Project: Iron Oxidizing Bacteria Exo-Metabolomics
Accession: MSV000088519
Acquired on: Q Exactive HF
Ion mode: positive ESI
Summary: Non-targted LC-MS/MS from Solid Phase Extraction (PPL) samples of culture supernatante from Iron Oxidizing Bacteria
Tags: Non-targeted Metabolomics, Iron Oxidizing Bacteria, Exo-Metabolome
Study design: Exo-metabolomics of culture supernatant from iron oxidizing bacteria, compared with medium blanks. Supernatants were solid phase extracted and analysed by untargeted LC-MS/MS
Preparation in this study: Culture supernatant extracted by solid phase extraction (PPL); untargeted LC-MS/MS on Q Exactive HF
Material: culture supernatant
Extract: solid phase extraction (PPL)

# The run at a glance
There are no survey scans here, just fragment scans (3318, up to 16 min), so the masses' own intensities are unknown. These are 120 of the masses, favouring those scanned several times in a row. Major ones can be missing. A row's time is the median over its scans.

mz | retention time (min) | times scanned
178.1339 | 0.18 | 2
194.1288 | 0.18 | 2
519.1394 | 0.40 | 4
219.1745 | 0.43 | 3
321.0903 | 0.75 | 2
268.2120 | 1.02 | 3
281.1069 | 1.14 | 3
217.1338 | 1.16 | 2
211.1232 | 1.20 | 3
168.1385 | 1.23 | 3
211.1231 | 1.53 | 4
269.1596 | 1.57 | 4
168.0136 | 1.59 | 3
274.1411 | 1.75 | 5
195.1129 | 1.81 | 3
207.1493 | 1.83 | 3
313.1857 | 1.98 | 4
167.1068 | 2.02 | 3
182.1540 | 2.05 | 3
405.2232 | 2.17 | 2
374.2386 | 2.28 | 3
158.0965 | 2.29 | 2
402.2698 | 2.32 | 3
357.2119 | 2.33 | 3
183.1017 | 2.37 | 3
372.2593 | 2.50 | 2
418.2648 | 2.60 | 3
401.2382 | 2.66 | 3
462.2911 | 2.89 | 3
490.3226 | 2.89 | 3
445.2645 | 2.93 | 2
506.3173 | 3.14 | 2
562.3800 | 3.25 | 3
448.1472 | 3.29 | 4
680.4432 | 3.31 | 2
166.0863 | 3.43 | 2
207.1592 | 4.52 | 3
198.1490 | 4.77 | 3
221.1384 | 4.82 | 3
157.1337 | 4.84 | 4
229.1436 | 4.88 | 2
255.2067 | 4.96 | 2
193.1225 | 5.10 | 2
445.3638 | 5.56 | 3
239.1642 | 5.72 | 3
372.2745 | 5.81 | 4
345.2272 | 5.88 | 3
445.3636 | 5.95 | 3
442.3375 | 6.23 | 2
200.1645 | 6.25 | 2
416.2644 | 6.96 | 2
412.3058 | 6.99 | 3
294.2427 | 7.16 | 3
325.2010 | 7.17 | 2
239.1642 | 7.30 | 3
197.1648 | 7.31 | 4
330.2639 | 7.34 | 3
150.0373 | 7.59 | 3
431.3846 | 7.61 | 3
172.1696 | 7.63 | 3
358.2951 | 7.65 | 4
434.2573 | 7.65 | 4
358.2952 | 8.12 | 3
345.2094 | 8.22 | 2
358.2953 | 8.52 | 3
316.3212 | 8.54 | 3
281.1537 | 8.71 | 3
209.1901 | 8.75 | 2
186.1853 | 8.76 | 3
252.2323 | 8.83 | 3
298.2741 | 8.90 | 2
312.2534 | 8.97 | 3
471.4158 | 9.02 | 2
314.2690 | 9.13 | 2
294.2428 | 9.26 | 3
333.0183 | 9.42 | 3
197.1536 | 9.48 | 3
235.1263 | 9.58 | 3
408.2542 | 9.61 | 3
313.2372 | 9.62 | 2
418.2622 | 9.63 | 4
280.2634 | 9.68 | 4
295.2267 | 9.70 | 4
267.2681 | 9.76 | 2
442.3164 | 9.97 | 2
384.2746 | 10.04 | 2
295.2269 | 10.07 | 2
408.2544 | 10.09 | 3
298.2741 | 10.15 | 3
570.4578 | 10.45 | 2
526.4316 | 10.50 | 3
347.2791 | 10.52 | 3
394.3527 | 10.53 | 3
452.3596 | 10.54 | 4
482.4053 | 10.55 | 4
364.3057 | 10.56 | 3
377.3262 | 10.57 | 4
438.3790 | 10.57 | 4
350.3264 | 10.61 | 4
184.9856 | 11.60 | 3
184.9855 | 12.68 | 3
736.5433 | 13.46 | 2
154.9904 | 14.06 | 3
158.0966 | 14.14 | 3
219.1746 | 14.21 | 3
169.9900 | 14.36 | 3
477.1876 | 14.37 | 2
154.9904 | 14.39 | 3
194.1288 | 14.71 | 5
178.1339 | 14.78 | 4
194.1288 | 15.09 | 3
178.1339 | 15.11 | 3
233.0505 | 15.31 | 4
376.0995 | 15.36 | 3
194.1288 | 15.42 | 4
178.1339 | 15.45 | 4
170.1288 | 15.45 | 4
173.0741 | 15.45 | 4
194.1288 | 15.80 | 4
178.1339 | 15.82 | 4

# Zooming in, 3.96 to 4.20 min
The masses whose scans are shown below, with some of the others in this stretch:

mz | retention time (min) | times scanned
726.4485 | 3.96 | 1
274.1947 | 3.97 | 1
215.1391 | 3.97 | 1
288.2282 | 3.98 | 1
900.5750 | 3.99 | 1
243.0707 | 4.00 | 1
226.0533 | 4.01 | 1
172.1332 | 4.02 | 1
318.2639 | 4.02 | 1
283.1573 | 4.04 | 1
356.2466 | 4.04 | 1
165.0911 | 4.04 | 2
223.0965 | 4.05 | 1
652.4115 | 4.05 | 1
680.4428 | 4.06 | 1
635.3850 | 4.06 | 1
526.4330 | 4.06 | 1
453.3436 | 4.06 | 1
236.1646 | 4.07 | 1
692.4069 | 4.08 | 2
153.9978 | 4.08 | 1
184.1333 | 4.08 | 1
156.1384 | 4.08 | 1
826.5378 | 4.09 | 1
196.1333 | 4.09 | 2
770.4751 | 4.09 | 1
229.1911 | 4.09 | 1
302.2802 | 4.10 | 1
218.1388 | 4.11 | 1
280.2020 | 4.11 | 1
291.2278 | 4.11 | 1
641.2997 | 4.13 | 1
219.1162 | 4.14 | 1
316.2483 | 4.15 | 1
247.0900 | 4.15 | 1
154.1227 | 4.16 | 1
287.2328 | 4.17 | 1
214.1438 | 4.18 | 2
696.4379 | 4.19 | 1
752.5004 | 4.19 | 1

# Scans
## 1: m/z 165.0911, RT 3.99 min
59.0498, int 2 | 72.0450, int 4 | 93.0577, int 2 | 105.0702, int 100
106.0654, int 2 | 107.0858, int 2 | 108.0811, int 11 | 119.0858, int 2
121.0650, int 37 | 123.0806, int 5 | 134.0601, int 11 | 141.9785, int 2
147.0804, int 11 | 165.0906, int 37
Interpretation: Composition C10H13O2+; not identified further. Estimated probability 1.00.
Peaks:
  105.0702 C8H9+ loss of C2H4O2
  121.0650 C8H9O+ loss of C2H4O
  123.0806 C8H11O+ loss of C2H2O
  147.0804 C10H11O+ loss of H2O
  165.0906 C10H13O2+ precursor

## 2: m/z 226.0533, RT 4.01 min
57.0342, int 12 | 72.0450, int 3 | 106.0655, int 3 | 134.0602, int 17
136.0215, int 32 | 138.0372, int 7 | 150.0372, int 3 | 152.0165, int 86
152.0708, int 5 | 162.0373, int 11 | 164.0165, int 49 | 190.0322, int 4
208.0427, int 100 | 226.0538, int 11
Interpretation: Ion C10H12NO3S+, likely [M+H]+ of C10H11NO3S; structure open. Estimated probability 0.98. Class: Benzothiazoles.
Structure candidates for C10H11NO3S [M+H]+, most likely first:
  O=c1sc2ccccc2n1CC(O)CO (in silico): 0.12
  something else: 0.88
Peaks:
  57.0342 C3H5O+
  134.0602 C8H8NO+ loss of C2H4O2S
  136.0215 C7H6NS+ loss of C3H6O3
  138.0372 C7H8NS+ loss of C3H4O3
  152.0165 C7H6NOS+ loss of C3H6O2
  152.0708 C8H10NO2+ loss of C2H2OS
  162.0373 C9H8NS+ loss of CH2O2 + H2O
  164.0165 C8H6NOS+ loss of C2H6O2
  208.0427 C10H10NO2S+ loss of H2O
  226.0538 C10H12NO3S+ precursor

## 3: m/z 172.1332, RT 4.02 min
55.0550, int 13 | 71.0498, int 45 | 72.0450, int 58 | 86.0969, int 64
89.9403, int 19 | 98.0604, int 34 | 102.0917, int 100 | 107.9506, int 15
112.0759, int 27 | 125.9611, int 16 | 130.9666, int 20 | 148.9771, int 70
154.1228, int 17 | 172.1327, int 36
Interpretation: Ion C9H18NO2+, likely [M+H]+ of C9H17NO2; structure open. Estimated probability 0.78.
Peaks:
  55.0550 C4H7+
  71.0498 C4H7O+
  72.0450 C3H6NO+
  86.0969 C5H12N+ loss of C4H6O2
  98.0604 C5H8NO+ loss of C4H10O
  102.0917 C5H12NO+ loss of C4H6O
  112.0759 C6H10NO+ loss of C3H8O
  154.1228 C9H16NO+ loss of H2O
  172.1327 C9H18NO2+ precursor

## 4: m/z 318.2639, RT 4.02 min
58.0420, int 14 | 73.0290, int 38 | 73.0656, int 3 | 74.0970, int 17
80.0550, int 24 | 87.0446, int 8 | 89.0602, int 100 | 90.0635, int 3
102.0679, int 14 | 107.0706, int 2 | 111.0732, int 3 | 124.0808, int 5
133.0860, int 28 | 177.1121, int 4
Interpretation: Best ion formula, uncertain: C17H36NO4+. Estimated probability 0.69.
Peaks:
  73.0290 C3H5O2+
  74.0970 C4H12N+
  87.0446 C4H7O2+

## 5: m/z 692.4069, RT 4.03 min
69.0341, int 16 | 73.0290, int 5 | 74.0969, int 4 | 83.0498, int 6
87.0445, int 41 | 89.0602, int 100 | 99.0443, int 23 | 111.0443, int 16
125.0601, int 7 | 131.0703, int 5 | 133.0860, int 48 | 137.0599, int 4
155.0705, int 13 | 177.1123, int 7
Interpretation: Ion C30H62NO16+, likely [M+NH4]+ of C30H58O16; structure open. Estimated probability 0.97.
Peaks:
  69.0341 C4H5O+
  73.0290 C3H5O2+
  83.0498 C5H7O+
  87.0445 C4H7O2+
  89.0602 C4H9O2+
  99.0443 C5H7O2+
  111.0443 C6H7O2+
  125.0601 C7H9O2+
  131.0703 C6H11O3+
  133.0860 C6H13O3+
  137.0599 C8H9O2+
  155.0705 C8H11O3+
  177.1123 C8H17O4+

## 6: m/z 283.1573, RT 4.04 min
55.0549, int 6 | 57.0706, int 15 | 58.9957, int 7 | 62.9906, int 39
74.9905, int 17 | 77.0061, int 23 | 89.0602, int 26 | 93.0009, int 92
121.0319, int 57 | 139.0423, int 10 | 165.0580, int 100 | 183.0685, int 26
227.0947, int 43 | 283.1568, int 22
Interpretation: Ion C12H27O5S+, likely [M+H]+ of C12H26O5S; structure open. Estimated probability 0.91.
Structure candidates for C12H26O5S [M+H]+, most likely first:
  CCCCOCCOCCOCCS(=O)(=O)CC (in silico): 0.13
  something else: 0.87
Peaks:
  55.0549 C4H7+
  57.0706 C4H9+
  58.9957 C2H3S+
  62.9906 CH3OS+
  74.9905 C2H3OS+
  77.0061 C2H5OS+
  89.0602 C4H9O2+
  93.0009 C2H5O2S+
  121.0319 C4H9O2S+
  139.0423 C4H11O3S+
  165.0580 C6H13O3S+
  183.0685 C6H15O4S+
  227.0947 C8H19O5S+ loss of C4H8
  283.1568 C12H27O5S+ precursor

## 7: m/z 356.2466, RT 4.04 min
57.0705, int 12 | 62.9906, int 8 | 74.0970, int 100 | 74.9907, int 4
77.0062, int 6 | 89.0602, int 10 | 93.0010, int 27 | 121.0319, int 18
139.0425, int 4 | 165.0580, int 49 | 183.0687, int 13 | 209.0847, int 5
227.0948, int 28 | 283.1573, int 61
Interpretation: By mass alone: 89.0602 C4H9O2+, 74.0970 C4H12N+, 57.0705 C4H9+.

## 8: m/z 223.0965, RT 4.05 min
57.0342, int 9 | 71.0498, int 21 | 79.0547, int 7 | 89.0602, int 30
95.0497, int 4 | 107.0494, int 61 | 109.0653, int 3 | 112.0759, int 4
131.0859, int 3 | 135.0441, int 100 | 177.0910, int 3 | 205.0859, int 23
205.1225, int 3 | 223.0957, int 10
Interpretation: Ion C12H15O4+, likely [M+H]+ of C12H14O4; structure open. Estimated probability 0.91.
Peaks:
  57.0342 C3H5O+
  71.0498 C4H7O+
  79.0547 C6H7+
  89.0602 C4H9O2+
  107.0494 C7H7O+
  135.0441 C8H7O2+ loss of C4H8O2
  205.0859 C12H13O3+ loss of H2O
  223.0957 C12H15O4+ precursor

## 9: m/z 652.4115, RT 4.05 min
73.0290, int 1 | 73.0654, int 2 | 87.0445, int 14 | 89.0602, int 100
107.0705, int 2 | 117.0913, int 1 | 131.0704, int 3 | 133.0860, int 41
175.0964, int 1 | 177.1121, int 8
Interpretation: Formula C28H58O15, ion [M+NH4]+. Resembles HO-PEG14-OH (OCCOCCOCCOCCOCCOCCOCCOCCOCCOCCOCCOCCOCCOCCO) but not peak for peak; possibly an isomer.
Peaks:
  73.0654 C4H9O+
  87.0445 C4H7O2+
  89.0602 C4H9O2+
  117.0913 C6H13O2+
  131.0704 C6H11O3+
  133.0860 C6H13O3+
  175.0964 C8H15O4+
  177.1121 C8H17O4+

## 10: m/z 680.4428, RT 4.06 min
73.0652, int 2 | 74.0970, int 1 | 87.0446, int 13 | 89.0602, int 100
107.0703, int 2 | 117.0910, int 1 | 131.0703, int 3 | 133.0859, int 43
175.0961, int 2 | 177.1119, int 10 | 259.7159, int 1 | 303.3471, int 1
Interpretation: Ion C30H66NO15+, likely [M+NH4]+ of C30H62O15; structure open. Estimated probability 0.87. Class: Organooxygen compounds.
Structure candidates for C30H62O15 [M+NH4]+, most likely first:
  CCOCCOCCOCCOCCOCCOCCOCCOCCOCCOCCOCCOCCOCCOCCO: 0.43
  OCCOCCOCCOCCOCCOCCOCCCCOCCOCCOCCOCCOCCOCCOCCO: 0.17
  something else: 0.40
Peaks:
  87.0446 C4H7O2+
  89.0602 C4H9O2+
  133.0859 C6H13O3+
  177.1119 C8H17O4+

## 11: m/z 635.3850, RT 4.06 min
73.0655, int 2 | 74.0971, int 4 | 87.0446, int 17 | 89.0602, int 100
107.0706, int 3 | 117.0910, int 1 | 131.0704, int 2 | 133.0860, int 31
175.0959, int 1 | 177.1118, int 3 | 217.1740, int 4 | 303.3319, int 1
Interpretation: Appears at about the same time as scan 9, and the two masses fit one molecule, C28H58O15, as [M+NH4]+ there and [M+H]+ here. Likely HO-PEG14-OH, OCCOCCOCCOCCOCCOCCOCCOCCOCCOCCOCCOCCOCCOCCO (C28H58O15, [M+H]+). Estimated probability 0.83. Class: Organooxygen compounds.
Structure candidates for C28H58O15 [M+H]+, most likely first:
  HO-PEG14-OH, OCCOCCOCCOCCOCCOCCOCCOCCOCCOCCOCCOCCOCCOCCO: 0.83
  something else: 0.17
Peaks:
  87.0446 C4H7O2+
  89.0602 C4H9O2+ from *CCOCCO
  133.0860 C6H13O3+ from *CCOCCOCCO

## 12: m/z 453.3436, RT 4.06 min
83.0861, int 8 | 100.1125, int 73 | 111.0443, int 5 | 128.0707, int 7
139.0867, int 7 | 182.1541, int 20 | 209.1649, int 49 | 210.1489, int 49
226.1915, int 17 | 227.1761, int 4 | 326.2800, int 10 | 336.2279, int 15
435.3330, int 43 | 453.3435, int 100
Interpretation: Composition C24H45N4O4+; not identified further. Estimated probability 1.00. Class: Lactams.
Peaks:
  83.0861 C6H11+
  100.1125 C6H14N+
  111.0443 C6H7O2+
  128.0707 C6H10NO2+
  139.0867 C7H11N2O+
  182.1541 C11H20NO+
  209.1649 C12H21N2O+
  210.1489 C12H20NO2+
  226.1915 C12H24N3O+
  227.1761 C12H23N2O2+
  435.3330 C24H43N4O3+ loss of H2O
  453.3435 C24H45N4O4+ precursor

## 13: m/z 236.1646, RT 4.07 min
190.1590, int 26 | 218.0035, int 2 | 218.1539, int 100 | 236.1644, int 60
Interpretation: Ion C14H22NO2+, likely [M+H]+ of C14H21NO2; structure open. Estimated probability 0.79.
Structure candidates for C14H21NO2 [M+H]+, most likely first:
  N,O-Didesmethyltramadol, CNCC1CCCCC1(O)c1cccc(O)c1: 0.08
  9-pyridin-2-ylnonanoic acid, O=C(O)CCCCCCCCc1ccccn1: 0.05
  something else: 0.87
Peaks:
  190.1590 C13H20N+ loss of CH2O2
  218.1539 C14H20NO+ loss of H2O
  236.1644 C14H22NO2+ precursor

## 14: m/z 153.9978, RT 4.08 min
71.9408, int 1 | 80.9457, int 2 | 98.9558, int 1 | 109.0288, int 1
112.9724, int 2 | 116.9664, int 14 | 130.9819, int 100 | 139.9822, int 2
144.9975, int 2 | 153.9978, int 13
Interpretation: Likely inorganic or metal-containing ion. Estimated probability 0.80.

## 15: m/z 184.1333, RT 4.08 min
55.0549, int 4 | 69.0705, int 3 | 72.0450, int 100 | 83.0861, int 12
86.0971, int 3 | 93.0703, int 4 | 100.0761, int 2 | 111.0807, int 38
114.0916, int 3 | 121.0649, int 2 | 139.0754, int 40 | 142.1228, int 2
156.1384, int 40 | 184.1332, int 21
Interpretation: Composition C10H18NO2+; not identified further. May be an in-source fragment. Estimated probability 1.00.
Peaks:
  72.0450 C3H6NO+
  83.0861 C6H11+
  111.0807 C7H11O+ loss of C3H7NO
  139.0754 C8H11O2+ loss of C2H7N
  156.1384 C9H18NO+ loss of CO
  184.1332 C10H18NO2+ precursor

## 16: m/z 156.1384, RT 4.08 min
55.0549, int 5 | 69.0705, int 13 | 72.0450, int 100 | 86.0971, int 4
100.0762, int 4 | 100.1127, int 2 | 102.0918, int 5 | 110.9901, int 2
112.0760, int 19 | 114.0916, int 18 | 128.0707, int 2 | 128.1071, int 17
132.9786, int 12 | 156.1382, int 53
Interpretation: Composition C9H18NO+; not identified further. May be an in-source fragment. Estimated probability 0.99.
Peaks:
  55.0549 C4H7+
  69.0705 C5H9+ loss of C4H9NO
  72.0450 C3H6NO+ loss of C6H12
  102.0918 C5H12NO+ loss of C4H6
  112.0760 C6H10NO+ loss of C3H8
  114.0916 C6H12NO+ loss of C3H6
  128.1071 C7H14NO+ loss of C2H4
  156.1382 C9H18NO+ precursor

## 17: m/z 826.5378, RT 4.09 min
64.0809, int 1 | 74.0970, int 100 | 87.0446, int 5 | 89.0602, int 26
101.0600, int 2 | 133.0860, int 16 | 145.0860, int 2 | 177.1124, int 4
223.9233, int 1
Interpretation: By mass alone: 133.0860 C6H13O3+, 89.0602 C4H9O2+, 74.0970 C4H12N+.

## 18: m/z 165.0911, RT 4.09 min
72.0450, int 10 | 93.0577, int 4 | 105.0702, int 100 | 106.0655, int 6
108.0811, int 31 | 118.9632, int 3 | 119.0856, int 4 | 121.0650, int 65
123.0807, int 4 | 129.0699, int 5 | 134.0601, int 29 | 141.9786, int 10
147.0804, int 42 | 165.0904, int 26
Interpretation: Composition C10H13O2+; not identified further. Estimated probability 1.00.
Peaks:
  105.0702 C8H9+ loss of C2H4O2
  119.0856 C9H11+ loss of CH2O2
  121.0650 C8H9O+ loss of C2H4O
  129.0699 C10H9+ loss of 2 H2O
  147.0804 C10H11O+ loss of H2O
  165.0904 C10H13O2+ precursor

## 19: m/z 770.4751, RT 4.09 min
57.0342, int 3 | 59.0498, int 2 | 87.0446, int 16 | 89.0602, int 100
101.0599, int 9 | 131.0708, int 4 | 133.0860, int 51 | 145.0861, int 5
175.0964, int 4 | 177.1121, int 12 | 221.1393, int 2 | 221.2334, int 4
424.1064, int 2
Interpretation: Ion C33H72NO18+, likely [M+NH4]+ of C33H68O18; structure open. Estimated probability 0.90.
Structure candidates for C33H68O18 [M+NH4]+, most likely first:
  OCCOCCOCCOCCOCCOCC(COCCOCCOCCOCCOCCO)OCCOCCOCCOCCOCCO: 0.13
  something else: 0.87
Peaks:
  87.0446 C4H7O2+
  89.0602 C4H9O2+
  101.0599 C5H9O2+
  133.0860 C6H13O3+
  145.0861 C7H13O3+
  175.0964 C8H15O4+
  177.1121 C8H17O4+

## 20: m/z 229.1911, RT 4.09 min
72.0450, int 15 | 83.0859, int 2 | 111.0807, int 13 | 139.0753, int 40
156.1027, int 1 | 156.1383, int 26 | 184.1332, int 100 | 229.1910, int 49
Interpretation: [M+H]+ of C12H24N2O2; best candidate, uncertain: N,N,N',N'-tetramethyloctanediamide, CN(C)C(=O)CCCCCCC(=O)N(C)C. Estimated probability 0.55. Class: Fatty Acyls.
Structure candidates for C12H24N2O2 [M+H]+, most likely first:
  N,N,N',N'-tetramethyloctanediamide, CN(C)C(=O)CCCCCCC(=O)N(C)C: 0.55
  something else: 0.45
Peaks:
  72.0450 C3H6NO+
  111.0807 C7H11O+
  156.1383 C9H18NO+ loss of C3H7NO
  184.1332 C10H18NO2+ loss of C2H7N
  229.1910 C12H25N2O2+ precursor

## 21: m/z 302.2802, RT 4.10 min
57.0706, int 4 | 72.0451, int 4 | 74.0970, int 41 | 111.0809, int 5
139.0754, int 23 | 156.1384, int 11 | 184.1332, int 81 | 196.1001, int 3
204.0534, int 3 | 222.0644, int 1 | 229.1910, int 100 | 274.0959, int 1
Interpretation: By mass alone: 156.1384 C9H18NO+, 74.0970 C4H12N+.

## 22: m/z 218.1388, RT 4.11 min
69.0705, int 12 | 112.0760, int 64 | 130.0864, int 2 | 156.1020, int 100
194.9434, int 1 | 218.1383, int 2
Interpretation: Composition C10H20NO4+; not identified further. Estimated probability 1.00.
Peaks:
  69.0705 C5H9+
  112.0760 C6H10NO+
  156.1020 C8H14NO2+ loss of C2H6O2
  218.1383 C10H20NO4+ precursor

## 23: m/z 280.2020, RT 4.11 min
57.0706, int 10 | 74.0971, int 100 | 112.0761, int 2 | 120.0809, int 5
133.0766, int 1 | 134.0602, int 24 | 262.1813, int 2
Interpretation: Candidate ion formulas, none certain: C15H26N3O2+, score 0.80. If right, neutral C15H25N3O2, [M+H]+. If C15H26N3O2+: assigned product ions: 134.0602 C8H8NO+, 120.0809 C8H10N+, 74.0971 C4H12N+, 57.0706 C4H9+.

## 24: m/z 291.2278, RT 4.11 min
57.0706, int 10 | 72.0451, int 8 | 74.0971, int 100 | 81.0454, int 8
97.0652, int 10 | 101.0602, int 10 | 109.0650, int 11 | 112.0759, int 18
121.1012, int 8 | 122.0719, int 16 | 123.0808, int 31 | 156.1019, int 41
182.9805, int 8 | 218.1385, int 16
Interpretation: By mass alone: 122.0719 C6H8N3+, 101.0602 C5H9O2+, 81.0454 C4H5N2+, 74.0971 C4H12N+, 72.0451 C3H6NO+. Candidate ion formulas, none certain: C14H31N2O4+, score 0.36.

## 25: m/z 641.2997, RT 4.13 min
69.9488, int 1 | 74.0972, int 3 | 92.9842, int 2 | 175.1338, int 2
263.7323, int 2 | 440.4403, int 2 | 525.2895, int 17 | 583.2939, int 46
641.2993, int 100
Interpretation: Candidate ion formulas, none certain: C26H50NaO16+, score 0.11.

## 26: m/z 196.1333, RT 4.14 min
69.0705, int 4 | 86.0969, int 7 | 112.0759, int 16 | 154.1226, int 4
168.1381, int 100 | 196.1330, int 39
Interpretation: Composition C11H18NO2+; not identified further. Estimated probability 1.00.
Peaks:
  86.0969 C5H12N+
  112.0759 C6H10NO+ loss of C5H8O
  168.1381 C10H18NO+ loss of CO
  196.1330 C11H18NO2+ precursor

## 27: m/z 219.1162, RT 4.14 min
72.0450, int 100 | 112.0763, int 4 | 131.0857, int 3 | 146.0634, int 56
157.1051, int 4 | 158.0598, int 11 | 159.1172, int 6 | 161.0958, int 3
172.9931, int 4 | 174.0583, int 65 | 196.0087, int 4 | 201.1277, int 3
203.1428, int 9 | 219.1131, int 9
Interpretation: Ion C9H19N2O2S+, likely [M+H]+ of C9H18N2O2S; structure open. Estimated probability 0.74.
Peaks:
  72.0450 C3H6NO+
  112.0763 C6H10NO+
  146.0634 C6H12NOS+ loss of C3H7NO
  174.0583 C7H12NO2S+ loss of C2H7N

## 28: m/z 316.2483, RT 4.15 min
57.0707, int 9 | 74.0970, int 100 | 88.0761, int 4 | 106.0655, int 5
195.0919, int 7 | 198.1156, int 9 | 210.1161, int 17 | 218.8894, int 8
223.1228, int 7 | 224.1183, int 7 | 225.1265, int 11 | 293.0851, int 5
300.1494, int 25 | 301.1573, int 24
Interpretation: Best ion formula, uncertain: C17H34NO4+. Estimated probability 0.66.
Peaks:
  57.0707 C4H9+
  74.0970 C4H12N+
  106.0655 C7H8N+

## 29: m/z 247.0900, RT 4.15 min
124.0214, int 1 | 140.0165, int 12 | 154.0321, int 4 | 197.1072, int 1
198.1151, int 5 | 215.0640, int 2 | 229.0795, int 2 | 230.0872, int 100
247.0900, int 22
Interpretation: Ion C13H15N2OS+, likely [M+H]+ of C13H14N2OS; structure open. Estimated probability 0.94.
Peaks:
  140.0165 C6H6NOS+
  230.0872 C13H14N2S+•
  247.0900 C13H15N2OS+ precursor

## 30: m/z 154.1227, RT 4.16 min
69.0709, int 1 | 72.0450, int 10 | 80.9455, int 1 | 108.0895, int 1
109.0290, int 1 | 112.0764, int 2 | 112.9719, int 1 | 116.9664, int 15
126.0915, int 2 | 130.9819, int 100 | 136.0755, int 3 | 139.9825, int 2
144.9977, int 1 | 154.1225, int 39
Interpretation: Best ion formula, uncertain: C9H16NO+. Another ion of the same compound would help confirm this. Much of the strong signal is not assigned to this ion.

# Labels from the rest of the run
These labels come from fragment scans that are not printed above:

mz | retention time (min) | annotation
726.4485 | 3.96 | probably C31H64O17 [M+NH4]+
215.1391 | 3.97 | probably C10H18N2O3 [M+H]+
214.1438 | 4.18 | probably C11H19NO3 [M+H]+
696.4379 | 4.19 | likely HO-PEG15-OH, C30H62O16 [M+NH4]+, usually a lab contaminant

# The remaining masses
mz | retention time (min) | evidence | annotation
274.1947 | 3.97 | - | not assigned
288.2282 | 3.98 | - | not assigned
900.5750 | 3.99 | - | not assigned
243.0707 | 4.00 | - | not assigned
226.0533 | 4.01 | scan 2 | probably C10H11NO3S [M+H]+
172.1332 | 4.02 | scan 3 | probably C9H17NO2 [M+H]+
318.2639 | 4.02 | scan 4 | tentatively C17H36NO4+
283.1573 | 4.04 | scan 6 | probably C12H26O5S [M+H]+
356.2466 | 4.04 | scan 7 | not assigned
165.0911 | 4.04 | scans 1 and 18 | C10H13O2+
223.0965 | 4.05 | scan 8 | probably C12H14O4 [M+H]+
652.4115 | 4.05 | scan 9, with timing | probably [M+NH4]+ of the molecule that gives 635.3850 (likely HO-PEG14-OH), usually a lab contaminant
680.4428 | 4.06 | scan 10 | probably C30H62O15 [M+NH4]+
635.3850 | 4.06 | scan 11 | likely HO-PEG14-OH, C28H58O15 [M+H]+, usually a lab contaminant
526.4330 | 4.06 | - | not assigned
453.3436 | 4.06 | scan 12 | C24H45N4O4+
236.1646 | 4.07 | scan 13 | probably C14H21NO2 [M+H]+
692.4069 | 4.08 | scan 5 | probably C30H58O16 [M+NH4]+, in a PEG-type series, so probably a contaminant
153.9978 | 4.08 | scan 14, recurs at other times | probably an inorganic or metal-containing ion (perhaps background, or a peak's tail)
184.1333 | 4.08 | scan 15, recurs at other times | C10H18NO2+ (perhaps background, or a peak's tail)
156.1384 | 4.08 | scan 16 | C9H18NO+
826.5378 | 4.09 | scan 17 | not assigned
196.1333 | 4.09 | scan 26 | C11H18NO2+
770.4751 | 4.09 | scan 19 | probably C33H68O18 [M+NH4]+
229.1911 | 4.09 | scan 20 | tentatively N,N,N',N'-tetramethyloctanediamide, C12H24N2O2 [M+H]+
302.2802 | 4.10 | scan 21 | not assigned
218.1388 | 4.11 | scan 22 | C10H20NO4+
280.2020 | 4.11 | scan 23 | not assigned
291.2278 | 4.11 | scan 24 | not assigned
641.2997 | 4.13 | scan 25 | not assigned
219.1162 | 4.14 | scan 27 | probably C9H18N2O2S [M+H]+
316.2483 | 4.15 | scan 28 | tentatively C17H34NO4+
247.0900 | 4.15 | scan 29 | probably C13H14N2OS [M+H]+
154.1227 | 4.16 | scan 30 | tentatively C9H16NO+ (the spectrum may be mixed)
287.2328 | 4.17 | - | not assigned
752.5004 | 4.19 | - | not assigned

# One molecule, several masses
- At 4.06 min, 2 masses probably come from one molecule, likely HO-PEG14-OH (C28H58O15), usually a lab contaminant: 635.3850 [M+H]+ and 652.4115 [M+NH4]+.